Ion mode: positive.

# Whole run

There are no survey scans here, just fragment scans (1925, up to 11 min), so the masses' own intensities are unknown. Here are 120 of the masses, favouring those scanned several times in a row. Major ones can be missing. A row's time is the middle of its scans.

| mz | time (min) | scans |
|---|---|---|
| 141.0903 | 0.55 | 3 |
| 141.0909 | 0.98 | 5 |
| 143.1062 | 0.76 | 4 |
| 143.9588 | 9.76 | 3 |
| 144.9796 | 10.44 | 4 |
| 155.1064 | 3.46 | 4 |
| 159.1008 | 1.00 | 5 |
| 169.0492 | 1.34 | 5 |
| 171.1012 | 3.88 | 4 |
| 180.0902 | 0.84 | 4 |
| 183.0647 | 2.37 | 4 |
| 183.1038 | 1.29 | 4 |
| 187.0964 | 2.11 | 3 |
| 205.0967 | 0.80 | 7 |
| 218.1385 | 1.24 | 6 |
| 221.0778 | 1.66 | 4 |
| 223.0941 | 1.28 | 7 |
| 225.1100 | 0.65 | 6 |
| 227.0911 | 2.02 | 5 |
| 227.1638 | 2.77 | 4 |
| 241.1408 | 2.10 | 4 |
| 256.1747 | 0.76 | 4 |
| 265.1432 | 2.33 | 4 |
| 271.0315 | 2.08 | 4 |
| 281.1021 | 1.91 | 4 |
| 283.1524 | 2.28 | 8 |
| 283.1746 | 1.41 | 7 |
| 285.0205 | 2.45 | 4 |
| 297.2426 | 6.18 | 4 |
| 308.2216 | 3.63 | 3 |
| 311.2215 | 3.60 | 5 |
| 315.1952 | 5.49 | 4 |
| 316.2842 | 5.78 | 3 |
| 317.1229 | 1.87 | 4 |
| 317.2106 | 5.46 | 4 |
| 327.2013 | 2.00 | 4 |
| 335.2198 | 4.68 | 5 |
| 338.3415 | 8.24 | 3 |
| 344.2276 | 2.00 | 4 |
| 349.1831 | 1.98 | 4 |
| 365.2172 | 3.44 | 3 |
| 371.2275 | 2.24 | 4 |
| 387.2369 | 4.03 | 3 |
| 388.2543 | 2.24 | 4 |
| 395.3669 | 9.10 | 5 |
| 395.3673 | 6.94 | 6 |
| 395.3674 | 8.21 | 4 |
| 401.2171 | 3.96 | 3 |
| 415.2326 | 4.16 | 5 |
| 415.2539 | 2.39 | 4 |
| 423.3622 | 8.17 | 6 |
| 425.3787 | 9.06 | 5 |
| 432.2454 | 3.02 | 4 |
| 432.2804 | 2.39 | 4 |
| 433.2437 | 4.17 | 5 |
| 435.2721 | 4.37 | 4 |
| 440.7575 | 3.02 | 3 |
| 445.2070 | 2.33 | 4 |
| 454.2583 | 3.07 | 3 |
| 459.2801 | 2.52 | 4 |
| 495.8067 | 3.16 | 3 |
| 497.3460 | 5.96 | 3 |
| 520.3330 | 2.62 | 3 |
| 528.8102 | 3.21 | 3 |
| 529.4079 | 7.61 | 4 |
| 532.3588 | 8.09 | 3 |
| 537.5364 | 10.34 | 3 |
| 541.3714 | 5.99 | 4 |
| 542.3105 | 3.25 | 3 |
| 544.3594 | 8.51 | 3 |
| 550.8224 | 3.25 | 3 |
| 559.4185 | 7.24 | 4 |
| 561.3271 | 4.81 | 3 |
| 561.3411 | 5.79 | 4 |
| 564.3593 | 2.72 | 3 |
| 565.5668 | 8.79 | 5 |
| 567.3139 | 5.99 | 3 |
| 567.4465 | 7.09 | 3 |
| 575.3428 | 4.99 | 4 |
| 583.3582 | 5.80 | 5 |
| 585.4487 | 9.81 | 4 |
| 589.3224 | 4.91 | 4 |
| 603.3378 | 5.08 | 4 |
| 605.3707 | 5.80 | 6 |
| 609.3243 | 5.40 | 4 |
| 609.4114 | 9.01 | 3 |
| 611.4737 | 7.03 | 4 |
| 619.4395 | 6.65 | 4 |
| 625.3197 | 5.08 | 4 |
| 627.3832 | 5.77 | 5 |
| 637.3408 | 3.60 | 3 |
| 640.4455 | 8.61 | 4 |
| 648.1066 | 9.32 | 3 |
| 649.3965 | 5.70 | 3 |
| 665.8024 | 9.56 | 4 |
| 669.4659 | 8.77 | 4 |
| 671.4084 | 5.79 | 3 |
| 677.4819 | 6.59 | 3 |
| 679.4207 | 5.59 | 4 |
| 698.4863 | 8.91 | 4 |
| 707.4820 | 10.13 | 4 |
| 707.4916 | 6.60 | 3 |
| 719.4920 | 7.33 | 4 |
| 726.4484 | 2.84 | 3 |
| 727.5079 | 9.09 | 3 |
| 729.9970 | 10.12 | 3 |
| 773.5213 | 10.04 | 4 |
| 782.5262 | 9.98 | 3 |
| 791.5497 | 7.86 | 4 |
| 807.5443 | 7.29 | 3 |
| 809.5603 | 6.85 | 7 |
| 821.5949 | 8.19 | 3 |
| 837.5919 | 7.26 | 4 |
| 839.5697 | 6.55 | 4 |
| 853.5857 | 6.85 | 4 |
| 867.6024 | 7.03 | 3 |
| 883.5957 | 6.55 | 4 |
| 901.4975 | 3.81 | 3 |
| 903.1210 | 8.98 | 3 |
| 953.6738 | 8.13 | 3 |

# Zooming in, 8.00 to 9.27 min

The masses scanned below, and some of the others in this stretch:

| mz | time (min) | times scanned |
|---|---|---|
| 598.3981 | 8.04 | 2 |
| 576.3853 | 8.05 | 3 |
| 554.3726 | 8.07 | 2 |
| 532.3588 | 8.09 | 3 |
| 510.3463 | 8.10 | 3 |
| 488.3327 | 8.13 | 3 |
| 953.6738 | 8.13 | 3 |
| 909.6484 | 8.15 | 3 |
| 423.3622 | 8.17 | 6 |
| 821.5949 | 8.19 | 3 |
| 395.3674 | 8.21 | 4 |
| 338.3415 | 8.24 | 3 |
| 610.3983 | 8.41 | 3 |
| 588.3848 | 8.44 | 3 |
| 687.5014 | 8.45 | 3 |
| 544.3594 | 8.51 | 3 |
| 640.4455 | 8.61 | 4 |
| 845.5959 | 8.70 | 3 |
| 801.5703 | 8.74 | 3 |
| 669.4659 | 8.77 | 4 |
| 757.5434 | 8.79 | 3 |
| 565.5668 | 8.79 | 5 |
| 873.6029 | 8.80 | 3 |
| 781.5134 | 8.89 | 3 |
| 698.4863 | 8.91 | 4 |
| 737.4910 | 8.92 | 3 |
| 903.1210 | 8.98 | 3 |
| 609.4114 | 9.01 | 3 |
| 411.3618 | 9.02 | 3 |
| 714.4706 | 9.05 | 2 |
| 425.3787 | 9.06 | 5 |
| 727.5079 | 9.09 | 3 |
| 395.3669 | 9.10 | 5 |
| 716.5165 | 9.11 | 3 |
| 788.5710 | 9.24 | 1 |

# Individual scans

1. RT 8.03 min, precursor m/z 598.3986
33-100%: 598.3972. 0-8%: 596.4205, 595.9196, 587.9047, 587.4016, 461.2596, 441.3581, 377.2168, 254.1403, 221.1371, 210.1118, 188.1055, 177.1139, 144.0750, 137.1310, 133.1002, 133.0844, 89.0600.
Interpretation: Small ions: 133.1002 C10H13+, 89.0600 C4H9O2+.

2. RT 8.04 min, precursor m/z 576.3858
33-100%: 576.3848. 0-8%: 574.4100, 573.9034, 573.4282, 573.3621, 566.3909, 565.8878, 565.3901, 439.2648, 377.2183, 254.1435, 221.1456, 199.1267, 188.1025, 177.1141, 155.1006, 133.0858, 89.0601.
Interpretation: Small ions: 133.0858 C6H13O3+, 89.0601 C4H9O2+.

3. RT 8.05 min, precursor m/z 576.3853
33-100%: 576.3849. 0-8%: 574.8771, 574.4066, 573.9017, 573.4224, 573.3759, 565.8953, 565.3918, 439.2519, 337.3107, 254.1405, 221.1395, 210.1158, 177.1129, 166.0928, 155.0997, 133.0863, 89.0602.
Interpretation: Small ions: 133.0863 C6H13O3+, 89.0602 C4H9O2+.

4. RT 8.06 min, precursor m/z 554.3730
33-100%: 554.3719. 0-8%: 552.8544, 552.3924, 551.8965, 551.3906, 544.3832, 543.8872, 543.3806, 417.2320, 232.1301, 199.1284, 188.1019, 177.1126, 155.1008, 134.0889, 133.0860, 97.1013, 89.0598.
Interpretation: Small ions: 133.0860 C6H13O3+, 97.1013 C7H13+, 89.0598 C4H9O2+.

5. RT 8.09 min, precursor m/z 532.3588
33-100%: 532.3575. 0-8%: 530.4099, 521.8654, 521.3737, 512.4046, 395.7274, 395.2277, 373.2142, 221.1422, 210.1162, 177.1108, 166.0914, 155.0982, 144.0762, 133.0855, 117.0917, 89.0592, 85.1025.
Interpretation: Small ions: 144.0762 C5H10N3O2+, 133.0855 C6H13O3+, 89.0592 C4H9O2+.

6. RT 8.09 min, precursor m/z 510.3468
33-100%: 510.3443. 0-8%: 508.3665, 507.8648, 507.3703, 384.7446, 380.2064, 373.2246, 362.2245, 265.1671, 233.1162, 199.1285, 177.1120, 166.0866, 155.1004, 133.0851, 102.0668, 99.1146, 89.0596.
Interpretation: Tentative composition C25H54NO5P2+. This scan alone may not settle the call.

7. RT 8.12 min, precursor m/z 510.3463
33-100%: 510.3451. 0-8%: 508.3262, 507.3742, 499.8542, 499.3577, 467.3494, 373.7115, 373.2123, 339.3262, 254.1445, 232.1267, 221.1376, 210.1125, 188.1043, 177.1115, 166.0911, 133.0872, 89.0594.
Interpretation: Tentative composition C25H54NO5P2+. This scan alone may not settle the call.

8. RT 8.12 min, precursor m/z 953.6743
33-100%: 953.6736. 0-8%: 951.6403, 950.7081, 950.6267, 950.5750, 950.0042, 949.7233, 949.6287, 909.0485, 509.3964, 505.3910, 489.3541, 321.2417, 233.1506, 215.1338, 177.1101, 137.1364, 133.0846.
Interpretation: Tentative composition C48H98NaO16+. Another ion of the same compound would help confirm this.

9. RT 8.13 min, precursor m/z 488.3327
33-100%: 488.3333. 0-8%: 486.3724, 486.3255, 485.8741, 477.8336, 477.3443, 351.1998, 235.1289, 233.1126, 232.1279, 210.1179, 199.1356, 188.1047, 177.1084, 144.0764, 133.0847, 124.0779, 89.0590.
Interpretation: Small ions: 144.0764 C5H10N3O2+, 89.0590 C4H9O2+.

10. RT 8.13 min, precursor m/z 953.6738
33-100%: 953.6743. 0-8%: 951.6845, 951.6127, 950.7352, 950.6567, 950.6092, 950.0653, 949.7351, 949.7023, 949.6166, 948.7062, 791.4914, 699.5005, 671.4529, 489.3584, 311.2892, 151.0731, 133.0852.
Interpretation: Composition C48H98NaO16+; not identified further. Another ion of the same compound would help confirm this.

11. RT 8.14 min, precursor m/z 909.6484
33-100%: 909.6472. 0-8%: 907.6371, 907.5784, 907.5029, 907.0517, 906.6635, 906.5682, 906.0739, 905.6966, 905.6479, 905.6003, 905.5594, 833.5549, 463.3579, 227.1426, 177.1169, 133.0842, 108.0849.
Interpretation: Tentative composition C46H94NaO15+. Another ion of the same compound would help confirm this.

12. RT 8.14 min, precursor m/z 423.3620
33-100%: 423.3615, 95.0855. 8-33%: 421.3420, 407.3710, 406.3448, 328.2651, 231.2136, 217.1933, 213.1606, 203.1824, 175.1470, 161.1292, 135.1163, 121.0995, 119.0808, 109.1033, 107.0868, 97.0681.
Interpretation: Composition C30H47O+; not identified further. Some main peaks are unassigned, so the spectrum may be mixed.

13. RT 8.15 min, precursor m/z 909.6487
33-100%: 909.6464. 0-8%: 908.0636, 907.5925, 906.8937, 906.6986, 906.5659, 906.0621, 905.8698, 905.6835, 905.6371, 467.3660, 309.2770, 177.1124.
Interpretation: Tentative composition C46H94NaO15+. Another ion of the same compound would help confirm this.

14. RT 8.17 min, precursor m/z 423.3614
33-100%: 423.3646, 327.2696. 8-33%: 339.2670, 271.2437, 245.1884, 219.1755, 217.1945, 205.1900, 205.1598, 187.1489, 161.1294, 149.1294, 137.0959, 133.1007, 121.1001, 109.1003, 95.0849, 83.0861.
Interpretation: Small ions: 137.0959 C9H13O+, 133.1007 C10H13+, 121.1001 C9H13+, 109.1003 C8H13+, 95.0849 C7H11+.

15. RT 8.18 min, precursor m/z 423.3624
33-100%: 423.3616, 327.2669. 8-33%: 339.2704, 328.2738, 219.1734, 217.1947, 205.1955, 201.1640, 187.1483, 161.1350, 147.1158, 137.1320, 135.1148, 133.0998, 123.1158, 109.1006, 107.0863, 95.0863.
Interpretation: C30H47O+; most likely C30H46O as [M+H]+. No structure assigned.
Assigned peaks: 423.3616: C30H47O+ (precursor) | 328.2738: C23H36O+• | 327.2669: C23H35O+ (C7H12 lost) | 219.1734: C15H23O+ | 217.1947: C16H25+ | 205.1955: C15H25+ | 201.1640: C15H21+ | 187.1483: C14H19+ | 147.1158: C11H15+ | 137.1320: C10H17+ | 123.1158: C9H15+ | 109.1006: C8H13+

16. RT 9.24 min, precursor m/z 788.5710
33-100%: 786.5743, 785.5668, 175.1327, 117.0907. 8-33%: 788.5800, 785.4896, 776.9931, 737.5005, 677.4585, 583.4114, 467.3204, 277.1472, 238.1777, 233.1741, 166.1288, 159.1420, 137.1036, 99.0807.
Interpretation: Small ions: 117.0907 C6H13O2+, 99.0807 C6H11O+.

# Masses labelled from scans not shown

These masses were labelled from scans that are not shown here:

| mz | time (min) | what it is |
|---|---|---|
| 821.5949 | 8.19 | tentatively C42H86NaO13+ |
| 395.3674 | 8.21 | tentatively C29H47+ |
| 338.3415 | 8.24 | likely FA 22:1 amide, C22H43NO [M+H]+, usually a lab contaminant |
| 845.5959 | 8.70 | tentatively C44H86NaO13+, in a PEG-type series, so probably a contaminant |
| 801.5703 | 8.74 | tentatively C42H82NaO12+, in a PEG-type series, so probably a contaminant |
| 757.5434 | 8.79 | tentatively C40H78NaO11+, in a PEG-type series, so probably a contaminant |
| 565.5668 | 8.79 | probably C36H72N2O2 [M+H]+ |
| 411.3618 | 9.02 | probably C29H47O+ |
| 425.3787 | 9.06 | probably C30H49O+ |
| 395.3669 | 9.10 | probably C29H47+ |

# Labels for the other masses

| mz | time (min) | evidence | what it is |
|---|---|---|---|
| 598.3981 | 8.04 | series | likely a PEG-type polymer or detergent, in a series with steps of C2H4O |
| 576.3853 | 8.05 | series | likely a PEG-type polymer or detergent, in a series with steps of C2H4O |
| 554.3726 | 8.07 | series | likely a PEG-type polymer or detergent, in a series with steps of C2H4O |
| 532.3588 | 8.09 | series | likely a PEG-type polymer or detergent, in a series with steps of C2H4O |
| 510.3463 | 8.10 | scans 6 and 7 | tentatively C25H54NO5P2+, in a PEG-type series, so probably a contaminant |
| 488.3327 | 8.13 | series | likely a PEG-type polymer or detergent, in a series with steps of C2H4O |
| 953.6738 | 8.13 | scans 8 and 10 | tentatively C48H98NaO16+ |
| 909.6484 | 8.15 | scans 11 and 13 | tentatively C46H94NaO15+ |
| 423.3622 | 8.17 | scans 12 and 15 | probably C30H46O [M+H]+ |
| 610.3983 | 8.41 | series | likely a PEG-type polymer or detergent, in a series with steps of C2H4O |
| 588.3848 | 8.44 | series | likely a PEG-type polymer or detergent, in a series with steps of C2H4O |
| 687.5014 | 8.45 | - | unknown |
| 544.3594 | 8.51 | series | likely a PEG-type polymer or detergent, in a series with steps of C2H4O |
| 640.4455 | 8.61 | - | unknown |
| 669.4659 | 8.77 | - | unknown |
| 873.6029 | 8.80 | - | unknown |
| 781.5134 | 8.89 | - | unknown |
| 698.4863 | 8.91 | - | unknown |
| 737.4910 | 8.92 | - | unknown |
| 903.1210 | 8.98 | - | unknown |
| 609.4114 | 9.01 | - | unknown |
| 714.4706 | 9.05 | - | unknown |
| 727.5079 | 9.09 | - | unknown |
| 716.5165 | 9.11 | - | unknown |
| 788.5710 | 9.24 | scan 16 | unknown |